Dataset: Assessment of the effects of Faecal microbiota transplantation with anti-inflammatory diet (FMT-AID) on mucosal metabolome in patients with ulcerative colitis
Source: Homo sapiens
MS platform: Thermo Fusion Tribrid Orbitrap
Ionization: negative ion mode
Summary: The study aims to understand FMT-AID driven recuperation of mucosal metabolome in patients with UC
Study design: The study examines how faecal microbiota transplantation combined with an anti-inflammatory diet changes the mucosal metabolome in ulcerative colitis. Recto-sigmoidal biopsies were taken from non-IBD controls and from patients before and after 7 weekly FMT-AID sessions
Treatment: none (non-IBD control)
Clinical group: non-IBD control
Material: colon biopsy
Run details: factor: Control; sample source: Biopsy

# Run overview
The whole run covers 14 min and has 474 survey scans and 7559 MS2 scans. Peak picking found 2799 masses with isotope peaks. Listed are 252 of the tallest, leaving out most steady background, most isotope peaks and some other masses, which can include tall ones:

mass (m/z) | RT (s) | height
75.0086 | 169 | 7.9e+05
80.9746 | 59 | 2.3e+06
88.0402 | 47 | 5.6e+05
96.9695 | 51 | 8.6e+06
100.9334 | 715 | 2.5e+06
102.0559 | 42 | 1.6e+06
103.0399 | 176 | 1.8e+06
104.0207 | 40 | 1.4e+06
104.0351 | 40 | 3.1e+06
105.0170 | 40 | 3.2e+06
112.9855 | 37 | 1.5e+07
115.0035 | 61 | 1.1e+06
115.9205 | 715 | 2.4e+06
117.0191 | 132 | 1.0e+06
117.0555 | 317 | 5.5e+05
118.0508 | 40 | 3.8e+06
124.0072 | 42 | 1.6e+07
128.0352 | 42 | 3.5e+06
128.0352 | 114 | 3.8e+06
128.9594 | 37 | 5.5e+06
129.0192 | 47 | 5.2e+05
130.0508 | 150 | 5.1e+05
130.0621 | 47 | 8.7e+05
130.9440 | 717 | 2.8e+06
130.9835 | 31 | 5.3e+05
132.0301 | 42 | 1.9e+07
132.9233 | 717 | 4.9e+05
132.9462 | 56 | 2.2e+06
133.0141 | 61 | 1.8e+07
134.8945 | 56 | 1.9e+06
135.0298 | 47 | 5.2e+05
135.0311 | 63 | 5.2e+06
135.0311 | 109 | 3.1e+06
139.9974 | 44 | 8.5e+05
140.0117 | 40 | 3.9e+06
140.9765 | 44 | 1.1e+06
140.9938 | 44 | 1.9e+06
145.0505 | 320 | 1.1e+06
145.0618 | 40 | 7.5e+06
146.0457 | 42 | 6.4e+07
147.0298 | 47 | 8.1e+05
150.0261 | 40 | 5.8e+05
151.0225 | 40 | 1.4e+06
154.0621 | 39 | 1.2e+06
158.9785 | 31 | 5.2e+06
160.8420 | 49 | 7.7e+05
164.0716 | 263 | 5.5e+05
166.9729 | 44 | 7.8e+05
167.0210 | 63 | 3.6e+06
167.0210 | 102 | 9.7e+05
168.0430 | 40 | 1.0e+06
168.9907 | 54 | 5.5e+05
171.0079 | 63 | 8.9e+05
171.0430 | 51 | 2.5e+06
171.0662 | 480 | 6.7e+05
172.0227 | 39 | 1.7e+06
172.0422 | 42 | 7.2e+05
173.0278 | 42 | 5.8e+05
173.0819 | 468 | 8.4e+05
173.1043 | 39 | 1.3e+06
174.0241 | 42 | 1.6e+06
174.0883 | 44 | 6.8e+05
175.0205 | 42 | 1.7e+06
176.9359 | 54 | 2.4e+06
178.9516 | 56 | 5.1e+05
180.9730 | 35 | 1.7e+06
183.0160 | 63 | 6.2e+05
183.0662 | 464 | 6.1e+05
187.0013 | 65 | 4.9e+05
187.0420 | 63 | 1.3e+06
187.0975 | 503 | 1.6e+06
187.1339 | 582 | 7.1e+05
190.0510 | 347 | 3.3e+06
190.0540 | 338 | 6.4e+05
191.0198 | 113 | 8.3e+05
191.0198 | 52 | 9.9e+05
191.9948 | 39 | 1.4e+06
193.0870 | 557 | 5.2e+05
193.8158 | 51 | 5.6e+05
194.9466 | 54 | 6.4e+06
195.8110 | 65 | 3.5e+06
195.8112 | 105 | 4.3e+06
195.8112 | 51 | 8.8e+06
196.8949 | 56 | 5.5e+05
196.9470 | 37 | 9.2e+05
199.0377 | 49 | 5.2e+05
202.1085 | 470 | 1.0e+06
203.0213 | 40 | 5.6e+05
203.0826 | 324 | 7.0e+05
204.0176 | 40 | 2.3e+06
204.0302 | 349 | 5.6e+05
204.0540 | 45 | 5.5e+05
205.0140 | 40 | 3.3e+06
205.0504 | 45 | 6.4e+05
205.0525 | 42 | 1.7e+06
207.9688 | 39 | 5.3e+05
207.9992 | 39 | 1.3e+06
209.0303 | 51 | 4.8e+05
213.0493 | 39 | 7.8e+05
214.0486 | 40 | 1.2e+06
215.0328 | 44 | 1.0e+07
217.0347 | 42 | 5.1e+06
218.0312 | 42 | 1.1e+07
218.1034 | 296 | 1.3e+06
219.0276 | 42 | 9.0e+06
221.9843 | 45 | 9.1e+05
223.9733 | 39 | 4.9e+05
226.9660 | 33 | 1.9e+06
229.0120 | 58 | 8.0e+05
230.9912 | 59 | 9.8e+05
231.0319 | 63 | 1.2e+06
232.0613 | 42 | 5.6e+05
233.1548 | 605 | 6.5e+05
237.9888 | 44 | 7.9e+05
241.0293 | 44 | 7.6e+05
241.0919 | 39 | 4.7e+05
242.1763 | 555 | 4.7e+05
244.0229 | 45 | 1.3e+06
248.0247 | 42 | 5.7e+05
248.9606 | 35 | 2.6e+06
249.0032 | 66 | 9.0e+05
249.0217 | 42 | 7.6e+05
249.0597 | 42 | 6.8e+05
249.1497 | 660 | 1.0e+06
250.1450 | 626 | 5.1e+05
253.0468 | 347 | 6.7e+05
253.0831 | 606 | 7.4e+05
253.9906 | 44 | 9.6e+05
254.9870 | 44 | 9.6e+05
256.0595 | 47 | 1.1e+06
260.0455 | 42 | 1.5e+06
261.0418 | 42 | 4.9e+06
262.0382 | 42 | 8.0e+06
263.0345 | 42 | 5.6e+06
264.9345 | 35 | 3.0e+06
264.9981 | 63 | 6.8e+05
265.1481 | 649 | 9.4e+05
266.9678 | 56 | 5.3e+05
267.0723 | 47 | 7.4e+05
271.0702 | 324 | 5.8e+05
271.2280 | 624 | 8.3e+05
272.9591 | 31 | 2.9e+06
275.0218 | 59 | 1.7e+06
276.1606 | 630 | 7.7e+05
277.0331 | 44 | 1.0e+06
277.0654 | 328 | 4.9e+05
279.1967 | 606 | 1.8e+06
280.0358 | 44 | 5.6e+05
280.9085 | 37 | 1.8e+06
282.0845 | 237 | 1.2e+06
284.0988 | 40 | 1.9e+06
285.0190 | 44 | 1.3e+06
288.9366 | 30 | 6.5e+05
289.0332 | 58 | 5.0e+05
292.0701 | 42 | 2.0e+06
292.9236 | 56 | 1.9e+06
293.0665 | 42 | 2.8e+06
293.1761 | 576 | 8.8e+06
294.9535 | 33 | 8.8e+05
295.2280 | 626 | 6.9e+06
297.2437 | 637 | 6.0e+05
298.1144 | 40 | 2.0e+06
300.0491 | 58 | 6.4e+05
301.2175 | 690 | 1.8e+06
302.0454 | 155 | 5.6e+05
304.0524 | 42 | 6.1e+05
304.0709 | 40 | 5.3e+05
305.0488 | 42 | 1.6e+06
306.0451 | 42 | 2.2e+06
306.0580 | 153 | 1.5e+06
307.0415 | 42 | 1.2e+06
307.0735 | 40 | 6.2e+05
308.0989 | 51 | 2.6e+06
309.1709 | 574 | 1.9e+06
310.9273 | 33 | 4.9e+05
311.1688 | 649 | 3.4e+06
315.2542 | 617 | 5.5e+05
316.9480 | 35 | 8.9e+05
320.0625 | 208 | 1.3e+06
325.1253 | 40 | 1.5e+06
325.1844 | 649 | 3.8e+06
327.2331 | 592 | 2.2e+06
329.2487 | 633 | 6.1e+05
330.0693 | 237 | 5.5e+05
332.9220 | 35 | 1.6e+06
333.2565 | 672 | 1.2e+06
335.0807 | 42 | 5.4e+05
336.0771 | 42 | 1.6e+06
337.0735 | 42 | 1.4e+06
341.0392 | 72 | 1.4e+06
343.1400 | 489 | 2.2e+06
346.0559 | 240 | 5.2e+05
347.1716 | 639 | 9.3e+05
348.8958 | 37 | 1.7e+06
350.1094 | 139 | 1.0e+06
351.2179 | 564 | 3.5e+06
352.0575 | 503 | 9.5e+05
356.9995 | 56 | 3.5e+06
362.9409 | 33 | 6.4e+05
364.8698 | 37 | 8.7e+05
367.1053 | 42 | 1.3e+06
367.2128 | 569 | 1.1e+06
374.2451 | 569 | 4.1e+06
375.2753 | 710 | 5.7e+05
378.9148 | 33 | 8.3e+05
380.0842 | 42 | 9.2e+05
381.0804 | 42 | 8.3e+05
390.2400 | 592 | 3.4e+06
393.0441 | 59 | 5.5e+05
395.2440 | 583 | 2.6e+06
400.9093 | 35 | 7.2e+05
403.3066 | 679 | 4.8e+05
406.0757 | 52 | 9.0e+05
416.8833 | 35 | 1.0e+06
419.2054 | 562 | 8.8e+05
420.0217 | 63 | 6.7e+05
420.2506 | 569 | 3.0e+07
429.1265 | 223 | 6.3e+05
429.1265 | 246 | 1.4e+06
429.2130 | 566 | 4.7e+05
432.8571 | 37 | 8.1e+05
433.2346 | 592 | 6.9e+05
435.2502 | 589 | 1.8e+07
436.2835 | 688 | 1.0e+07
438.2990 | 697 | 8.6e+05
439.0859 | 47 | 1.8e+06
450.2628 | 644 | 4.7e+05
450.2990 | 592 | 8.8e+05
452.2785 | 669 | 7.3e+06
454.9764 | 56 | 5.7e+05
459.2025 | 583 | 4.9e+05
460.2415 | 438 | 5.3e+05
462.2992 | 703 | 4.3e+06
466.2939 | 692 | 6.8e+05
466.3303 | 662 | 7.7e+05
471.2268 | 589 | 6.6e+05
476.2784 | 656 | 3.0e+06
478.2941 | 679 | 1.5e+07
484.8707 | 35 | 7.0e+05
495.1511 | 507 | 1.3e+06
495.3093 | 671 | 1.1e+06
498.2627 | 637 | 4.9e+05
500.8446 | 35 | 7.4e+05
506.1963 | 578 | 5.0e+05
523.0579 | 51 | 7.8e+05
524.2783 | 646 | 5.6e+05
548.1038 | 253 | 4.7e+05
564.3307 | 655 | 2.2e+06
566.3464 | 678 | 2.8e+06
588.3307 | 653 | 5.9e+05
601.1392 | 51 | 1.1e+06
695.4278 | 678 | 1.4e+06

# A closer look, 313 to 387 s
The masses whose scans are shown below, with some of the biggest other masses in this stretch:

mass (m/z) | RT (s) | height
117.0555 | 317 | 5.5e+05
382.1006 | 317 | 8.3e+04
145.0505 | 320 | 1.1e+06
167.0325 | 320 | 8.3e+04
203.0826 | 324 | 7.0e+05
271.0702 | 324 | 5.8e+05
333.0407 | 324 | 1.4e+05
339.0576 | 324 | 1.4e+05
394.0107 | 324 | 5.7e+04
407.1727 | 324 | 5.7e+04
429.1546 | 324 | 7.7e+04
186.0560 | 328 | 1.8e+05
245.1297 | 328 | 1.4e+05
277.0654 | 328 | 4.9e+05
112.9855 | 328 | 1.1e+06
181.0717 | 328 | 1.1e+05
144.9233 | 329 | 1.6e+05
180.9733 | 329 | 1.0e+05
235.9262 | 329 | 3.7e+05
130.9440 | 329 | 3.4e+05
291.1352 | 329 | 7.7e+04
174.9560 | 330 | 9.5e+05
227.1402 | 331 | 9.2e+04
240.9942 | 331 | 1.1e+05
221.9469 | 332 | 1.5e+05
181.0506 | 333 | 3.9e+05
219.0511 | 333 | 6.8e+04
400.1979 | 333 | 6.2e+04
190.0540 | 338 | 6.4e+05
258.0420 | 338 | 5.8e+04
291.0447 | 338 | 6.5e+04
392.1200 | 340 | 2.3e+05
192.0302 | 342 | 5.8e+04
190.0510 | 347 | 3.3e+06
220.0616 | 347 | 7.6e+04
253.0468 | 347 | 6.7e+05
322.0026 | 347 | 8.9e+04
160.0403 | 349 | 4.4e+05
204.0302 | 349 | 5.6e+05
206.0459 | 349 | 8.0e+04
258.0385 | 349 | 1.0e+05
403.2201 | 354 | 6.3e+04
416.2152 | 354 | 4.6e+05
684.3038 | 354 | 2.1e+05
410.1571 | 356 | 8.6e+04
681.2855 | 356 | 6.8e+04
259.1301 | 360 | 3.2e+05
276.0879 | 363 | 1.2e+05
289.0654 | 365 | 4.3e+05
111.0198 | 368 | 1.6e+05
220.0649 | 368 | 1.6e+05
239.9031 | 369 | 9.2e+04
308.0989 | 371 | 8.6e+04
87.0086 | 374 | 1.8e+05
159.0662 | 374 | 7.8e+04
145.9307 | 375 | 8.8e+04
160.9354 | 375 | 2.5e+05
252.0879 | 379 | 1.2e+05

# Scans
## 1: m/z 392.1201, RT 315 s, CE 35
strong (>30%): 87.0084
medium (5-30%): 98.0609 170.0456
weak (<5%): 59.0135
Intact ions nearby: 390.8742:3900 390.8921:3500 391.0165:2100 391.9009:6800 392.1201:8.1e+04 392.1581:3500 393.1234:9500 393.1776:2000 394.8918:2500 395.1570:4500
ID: C15H22NO11-; most likely C15H23NO11 as [M-H]-. No structure assigned. Confidence 0.91. Likely class: Organooxygen compounds.
Peak formulas, by exact mass:
  m/z 59.0135 C2H3O2-
  m/z 87.0084 C3H3O3-
  m/z 98.0609 C5H8NO-
  m/z 170.0456 C7H8NO4-
Candidates for C15H23NO11 [M-H]-, with the chance of each:
  CC(=O)NC1C(O)CC(O)(C(=O)O)OC1C(O)C(COC(C)=O)OC(C)=O: 0.18
  CC(=O)NC1C(O)CC(O)(C(=O)O)OC1C(OC(C)=O)C(O)COC(C)=O: 0.12
  CC(=O)NC(C(O)CC(=O)C(=O)O)C(O)C(OC(C)=O)C(O)COC(C)=O: 0.03
  none of these: 0.67

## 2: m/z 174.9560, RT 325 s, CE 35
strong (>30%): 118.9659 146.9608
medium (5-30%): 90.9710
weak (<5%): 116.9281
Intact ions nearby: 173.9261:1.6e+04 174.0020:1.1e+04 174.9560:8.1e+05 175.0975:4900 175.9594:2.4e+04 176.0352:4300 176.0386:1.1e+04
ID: Probably not a sample metabolite as such: calcium adduct ion, CaC3H3O6-. Confidence 0.89.

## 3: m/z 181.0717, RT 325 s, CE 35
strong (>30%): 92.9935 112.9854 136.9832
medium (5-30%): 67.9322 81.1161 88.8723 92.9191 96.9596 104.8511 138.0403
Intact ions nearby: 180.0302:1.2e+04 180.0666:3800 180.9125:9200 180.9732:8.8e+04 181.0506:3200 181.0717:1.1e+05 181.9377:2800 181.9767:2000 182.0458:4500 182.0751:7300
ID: Best ion formula, uncertain: C6H13O6-. Some main peaks are unassigned, so the spectrum may be mixed.

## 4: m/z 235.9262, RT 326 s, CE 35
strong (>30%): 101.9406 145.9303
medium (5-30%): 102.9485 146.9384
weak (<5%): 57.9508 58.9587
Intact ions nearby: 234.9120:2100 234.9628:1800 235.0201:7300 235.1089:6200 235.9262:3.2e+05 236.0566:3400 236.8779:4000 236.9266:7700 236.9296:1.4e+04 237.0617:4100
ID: Likely inorganic or metal-containing ion. Confidence 0.80.

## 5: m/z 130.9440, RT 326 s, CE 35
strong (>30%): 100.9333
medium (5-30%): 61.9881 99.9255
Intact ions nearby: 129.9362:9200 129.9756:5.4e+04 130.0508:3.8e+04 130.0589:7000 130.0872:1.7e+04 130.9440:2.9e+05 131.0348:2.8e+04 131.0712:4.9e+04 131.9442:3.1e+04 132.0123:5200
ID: Likely inorganic or metal-containing ion. Confidence 0.80.

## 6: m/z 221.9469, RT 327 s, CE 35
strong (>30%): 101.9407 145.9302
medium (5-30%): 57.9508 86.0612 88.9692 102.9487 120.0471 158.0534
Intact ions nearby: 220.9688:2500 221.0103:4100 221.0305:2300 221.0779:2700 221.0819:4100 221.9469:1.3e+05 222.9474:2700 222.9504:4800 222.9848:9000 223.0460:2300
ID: Likely inorganic or metal-containing ion. Confidence 0.80.

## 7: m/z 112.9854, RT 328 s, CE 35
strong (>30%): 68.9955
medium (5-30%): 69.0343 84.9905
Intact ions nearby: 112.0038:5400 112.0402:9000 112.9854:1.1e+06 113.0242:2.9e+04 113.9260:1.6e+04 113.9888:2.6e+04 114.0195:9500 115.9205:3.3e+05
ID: Likely Trifluoroacetic acid, O=C(O)C(F)(F)F (C2HF3O2, [M-H]-). Confidence 0.81. Likely class: Carboxylic acids and derivatives.
Peak formulas, by exact mass:
  m/z 68.9955 CF3-
  m/z 84.9905 CF3O-
Candidates for C2HF3O2 [M-H]-, with the chance of each:
  Trifluoroacetic acid, O=C(O)C(F)(F)F: 0.81
  none of these: 0.19

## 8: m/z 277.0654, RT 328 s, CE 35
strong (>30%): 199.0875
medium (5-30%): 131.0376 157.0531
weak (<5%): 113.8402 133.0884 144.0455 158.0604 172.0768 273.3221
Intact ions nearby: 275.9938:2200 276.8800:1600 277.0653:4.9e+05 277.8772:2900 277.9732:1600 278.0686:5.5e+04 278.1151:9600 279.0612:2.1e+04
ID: C13H13N2O3S-; most likely C13H14N2O3S as [M-H]-. No structure assigned. Confidence 0.93.
Peak formulas, by exact mass:
  m/z 144.0455 C9H6NO-
  m/z 157.0531 C10H7NO-•
  m/z 158.0604 C10H8NO-
  m/z 172.0768 C11H10NO-
  m/z 199.0875 C12H11N2O-
Candidates for C13H14N2O3S [M-H]-, with the chance of each:
  O=C(O)C1CSC(Cc2c[nH]c3ccc(O)cc23)N1: 0.18
  none of these: 0.82

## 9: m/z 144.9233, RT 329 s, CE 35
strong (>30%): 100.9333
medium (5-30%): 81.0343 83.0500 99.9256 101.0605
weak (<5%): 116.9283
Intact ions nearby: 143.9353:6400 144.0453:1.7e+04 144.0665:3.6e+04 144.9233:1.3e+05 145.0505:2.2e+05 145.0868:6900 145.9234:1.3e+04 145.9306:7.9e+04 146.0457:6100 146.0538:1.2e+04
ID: Likely inorganic or metal-containing ion. Confidence 0.80. The spectrum may be mixed.

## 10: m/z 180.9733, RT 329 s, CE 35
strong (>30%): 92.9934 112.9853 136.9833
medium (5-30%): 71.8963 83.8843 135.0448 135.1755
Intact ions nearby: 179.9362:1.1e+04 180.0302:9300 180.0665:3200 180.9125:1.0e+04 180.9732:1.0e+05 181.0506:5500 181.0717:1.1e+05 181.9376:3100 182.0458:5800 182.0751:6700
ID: Likely inorganic or metal-containing ion. Confidence 0.80. The spectrum may be mixed.

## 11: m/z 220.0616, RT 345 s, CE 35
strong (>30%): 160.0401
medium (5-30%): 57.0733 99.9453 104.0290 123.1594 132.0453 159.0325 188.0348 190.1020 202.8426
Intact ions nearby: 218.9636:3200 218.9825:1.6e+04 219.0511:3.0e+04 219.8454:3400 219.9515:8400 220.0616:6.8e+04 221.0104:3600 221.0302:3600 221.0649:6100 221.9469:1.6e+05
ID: Ion formula C11H10NO4-; adduct and structure open. Confidence 1.00.
Peak formulas, by exact mass:
  m/z 132.0453 C8H6NO-
  m/z 159.0325 C9H5NO2-•
  m/z 160.0401 C9H6NO2-
  m/z 188.0348 C10H6NO3-

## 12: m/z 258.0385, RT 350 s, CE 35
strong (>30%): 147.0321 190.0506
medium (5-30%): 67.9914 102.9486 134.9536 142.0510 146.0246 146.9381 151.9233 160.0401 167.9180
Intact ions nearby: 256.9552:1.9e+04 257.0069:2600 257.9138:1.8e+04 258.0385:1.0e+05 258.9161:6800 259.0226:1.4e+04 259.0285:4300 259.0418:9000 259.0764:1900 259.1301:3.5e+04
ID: C11H9NNaO5-; most likely C10H9NO3 as [M-H+HCOONa]-. No structure assigned. Another ion of the same compound would help confirm this. Confidence 0.92.
Peak formulas, by exact mass:
  m/z 147.0321 C8H5NO2-•
  m/z 160.0401 C9H6NO2-
  m/z 190.0506 C10H8NO3-

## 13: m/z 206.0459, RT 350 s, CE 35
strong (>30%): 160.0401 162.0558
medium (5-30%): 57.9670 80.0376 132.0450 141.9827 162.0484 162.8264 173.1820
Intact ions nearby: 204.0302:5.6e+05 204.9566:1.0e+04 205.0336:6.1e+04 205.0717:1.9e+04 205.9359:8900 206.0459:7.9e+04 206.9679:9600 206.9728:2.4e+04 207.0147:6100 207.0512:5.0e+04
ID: Elutes with scan 11, and the two masses fit one molecule, C9H7NO2, as [M+CH3COO]- there and [M+HCOO]- here. Going by this scan only: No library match. Formula: undetermined. Precursor loses CO2 to 162.0558, CH2O2 to 160.0401, C2H2O3 to 132.0450.

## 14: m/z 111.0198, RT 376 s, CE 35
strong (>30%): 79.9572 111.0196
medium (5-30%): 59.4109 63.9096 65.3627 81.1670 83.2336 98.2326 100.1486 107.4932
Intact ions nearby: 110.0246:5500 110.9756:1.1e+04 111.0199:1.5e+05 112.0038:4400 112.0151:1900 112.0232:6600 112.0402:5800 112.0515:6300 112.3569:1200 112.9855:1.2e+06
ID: Best ion formula, uncertain: C4H3N2O2-. A better scan would help confirm this. Some main peaks are unassigned, so the spectrum may be mixed.

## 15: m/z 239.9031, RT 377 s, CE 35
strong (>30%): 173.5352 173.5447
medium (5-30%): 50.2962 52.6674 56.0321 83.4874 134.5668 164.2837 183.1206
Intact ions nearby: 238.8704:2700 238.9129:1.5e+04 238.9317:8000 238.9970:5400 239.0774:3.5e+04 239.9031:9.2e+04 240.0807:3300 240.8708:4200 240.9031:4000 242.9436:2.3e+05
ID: Likely inorganic or metal-containing ion. A better scan would help confirm this. Confidence 0.78.

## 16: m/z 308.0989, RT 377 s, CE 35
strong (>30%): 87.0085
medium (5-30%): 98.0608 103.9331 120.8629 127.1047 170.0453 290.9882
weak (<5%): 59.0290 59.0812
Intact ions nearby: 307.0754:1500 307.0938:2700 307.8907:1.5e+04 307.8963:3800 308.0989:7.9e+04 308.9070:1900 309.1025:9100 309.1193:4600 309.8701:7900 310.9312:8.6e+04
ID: Tentatively N-acetylneuraminate, CC(=O)NC1C(O)CC(O)(C(=O)O)OC1C(O)C(O)CO (C11H19NO9, [M-H]-). Confidence 0.52. Likely class: Organooxygen compounds.
Peak formulas, by exact mass:
  m/z 87.0085 C3H3O3-
  m/z 98.0608 C5H8NO-
  m/z 170.0453 C7H8NO4-
Candidates for C11H19NO9 [M-H]-, with the chance of each:
  N-acetylneuraminate, CC(=O)NC1C(O)CC(O)(C(=O)O)OC1C(O)C(O)CO: 0.52
  Aceneuramic acid, CC(=O)NC(C(O)CC(=O)C(=O)O)C(O)C(O)C(O)CO: 0.08
  none of these: 0.40

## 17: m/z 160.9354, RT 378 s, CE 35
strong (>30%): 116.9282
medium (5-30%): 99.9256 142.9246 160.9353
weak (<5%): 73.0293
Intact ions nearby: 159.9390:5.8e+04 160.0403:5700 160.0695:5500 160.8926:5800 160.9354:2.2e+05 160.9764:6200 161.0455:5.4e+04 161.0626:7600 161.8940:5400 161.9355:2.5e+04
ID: Likely inorganic or metal-containing ion. Confidence 0.80.

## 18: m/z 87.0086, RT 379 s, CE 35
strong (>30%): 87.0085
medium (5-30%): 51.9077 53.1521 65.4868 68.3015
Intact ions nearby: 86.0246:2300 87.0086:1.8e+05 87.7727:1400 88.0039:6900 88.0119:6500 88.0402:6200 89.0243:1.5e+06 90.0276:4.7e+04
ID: Best ion formula, uncertain: C3H3O3-. May be an in-source fragment.

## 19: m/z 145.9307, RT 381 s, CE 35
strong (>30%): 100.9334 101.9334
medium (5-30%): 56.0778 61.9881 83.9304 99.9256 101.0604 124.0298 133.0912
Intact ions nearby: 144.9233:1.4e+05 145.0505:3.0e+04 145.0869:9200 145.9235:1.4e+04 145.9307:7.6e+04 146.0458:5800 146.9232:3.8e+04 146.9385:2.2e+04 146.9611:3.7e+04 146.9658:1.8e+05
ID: Likely inorganic or metal-containing ion. Confidence 0.80.

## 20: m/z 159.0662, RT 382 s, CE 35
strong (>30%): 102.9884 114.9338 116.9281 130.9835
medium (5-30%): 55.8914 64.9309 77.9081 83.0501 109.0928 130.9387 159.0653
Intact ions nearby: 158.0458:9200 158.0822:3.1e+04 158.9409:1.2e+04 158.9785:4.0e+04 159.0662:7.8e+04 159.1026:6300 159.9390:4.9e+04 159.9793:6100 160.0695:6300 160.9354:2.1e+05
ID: Best ion formula, uncertain: C7H11O4-. A better scan would help confirm this. Some main peaks are unassigned, so the spectrum may be mixed.

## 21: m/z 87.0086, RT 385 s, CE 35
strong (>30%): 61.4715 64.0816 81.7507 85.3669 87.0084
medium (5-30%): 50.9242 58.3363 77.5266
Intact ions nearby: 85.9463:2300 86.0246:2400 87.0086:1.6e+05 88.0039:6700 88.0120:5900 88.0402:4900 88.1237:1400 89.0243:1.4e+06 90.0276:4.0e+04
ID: Ion formula C3H3O3-; adduct and structure open. May be an in-source fragment. Some main peaks are unassigned, so the spectrum may be mixed.

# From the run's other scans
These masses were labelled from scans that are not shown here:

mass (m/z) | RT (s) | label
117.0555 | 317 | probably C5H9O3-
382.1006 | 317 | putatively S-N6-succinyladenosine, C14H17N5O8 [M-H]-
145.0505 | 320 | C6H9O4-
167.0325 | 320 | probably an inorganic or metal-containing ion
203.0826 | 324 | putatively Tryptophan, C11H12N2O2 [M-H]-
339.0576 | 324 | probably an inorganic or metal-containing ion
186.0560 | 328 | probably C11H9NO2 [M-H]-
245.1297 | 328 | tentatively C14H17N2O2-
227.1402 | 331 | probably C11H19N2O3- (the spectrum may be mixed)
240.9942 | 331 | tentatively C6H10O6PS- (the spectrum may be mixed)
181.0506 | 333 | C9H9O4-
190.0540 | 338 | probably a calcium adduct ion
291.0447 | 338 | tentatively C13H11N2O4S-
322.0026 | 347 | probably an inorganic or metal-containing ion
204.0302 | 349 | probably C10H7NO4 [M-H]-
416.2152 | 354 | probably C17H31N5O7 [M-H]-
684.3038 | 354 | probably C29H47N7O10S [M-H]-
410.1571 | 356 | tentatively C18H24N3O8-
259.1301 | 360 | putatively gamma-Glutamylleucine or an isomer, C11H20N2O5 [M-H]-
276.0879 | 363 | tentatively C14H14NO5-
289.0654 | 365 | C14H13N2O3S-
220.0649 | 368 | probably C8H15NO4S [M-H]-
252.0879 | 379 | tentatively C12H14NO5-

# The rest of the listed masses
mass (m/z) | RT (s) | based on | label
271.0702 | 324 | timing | probably [M-H+HCOONa]- of the molecule that gives 203.0826 (putatively Tryptophan)
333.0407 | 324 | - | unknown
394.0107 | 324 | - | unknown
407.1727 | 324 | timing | probably [2M-H]- of the molecule that gives 203.0826 (putatively Tryptophan)
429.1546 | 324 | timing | probably [2M+Na-2H]- of the molecule that gives 203.0826 (putatively Tryptophan)
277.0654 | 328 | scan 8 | probably C13H14N2O3S [M-H]-
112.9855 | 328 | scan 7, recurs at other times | likely Trifluoroacetic acid, C2HF3O2 [M-H]-, usually a lab contaminant (perhaps background, or a peak's tail)
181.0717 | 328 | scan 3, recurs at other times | tentatively C6H13O6- (the spectrum may be mixed) (perhaps background, or a peak's tail)
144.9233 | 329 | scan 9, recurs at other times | probably an inorganic or metal-containing ion (perhaps background, or a peak's tail)
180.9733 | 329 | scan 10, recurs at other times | probably an inorganic or metal-containing ion (perhaps background, or a peak's tail)
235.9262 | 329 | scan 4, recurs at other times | probably an inorganic or metal-containing ion (perhaps background, or a peak's tail)
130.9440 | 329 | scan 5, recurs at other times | probably an inorganic or metal-containing ion (perhaps background, or a peak's tail)
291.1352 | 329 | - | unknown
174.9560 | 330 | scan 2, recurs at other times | probably a calcium adduct ion (perhaps background, or a peak's tail)
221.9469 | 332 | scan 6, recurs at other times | probably an inorganic or metal-containing ion (perhaps background, or a peak's tail)
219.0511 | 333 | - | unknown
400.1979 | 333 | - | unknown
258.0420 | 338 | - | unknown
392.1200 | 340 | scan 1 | probably C15H23NO11 [M-H]-
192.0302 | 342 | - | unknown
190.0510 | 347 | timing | probably [M-H]- of the molecule that gives 258.0385 (C10H9NO3)
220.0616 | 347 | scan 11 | C11H10NO4-, which with 160.0403 and 206.0459 fits [M+CH3COO]- of C9H7NO2
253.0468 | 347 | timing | probably [M+NO3]- of the molecule that gives 258.0385 (C10H9NO3)
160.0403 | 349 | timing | probably [M-H]- of the molecule that gives 220.0616 (C9H7NO2)
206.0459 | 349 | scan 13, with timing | probably [M+HCOO]- of the molecule that gives 220.0616 (C9H7NO2)
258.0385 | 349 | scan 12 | probably C10H9NO3 [M-H+HCOONa]-
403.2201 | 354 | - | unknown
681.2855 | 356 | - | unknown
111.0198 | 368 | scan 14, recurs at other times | tentatively C4H3N2O2- (the spectrum may be mixed) (perhaps background, or a peak's tail)
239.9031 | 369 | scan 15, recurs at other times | probably an inorganic or metal-containing ion (perhaps background, or a peak's tail)
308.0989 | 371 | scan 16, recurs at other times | tentatively N-acetylneuraminate, C11H19NO9 [M-H]- (perhaps background, or a peak's tail)
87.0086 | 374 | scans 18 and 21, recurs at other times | tentatively C3H3O3- (perhaps background, or a peak's tail)
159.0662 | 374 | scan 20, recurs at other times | tentatively C7H11O4- (the spectrum may be mixed) (perhaps background, or a peak's tail)
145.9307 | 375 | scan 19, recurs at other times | probably an inorganic or metal-containing ion (perhaps background, or a peak's tail)
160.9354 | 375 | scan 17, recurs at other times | probably an inorganic or metal-containing ion (perhaps background, or a peak's tail)

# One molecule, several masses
- At 324 s, 4 masses probably come from one molecule, putatively Tryptophan (C11H12N2O2): 203.0826 [M-H]-, 271.0702 [M-H+HCOONa]-, 407.1727 [2M-H]- and 429.1546 [2M+Na-2H]-.
- At 347 s, 3 masses probably come from one molecule, C9H7NO2: 220.0616 [M+CH3COO]-, 160.0403 [M-H]- and 206.0459 [M+HCOO]-.
- At 349 s, 3 masses probably come from one molecule, C10H9NO3: 258.0385 [M-H+HCOONa]-, 190.0510 [M-H]- and 253.0468 [M+NO3]-.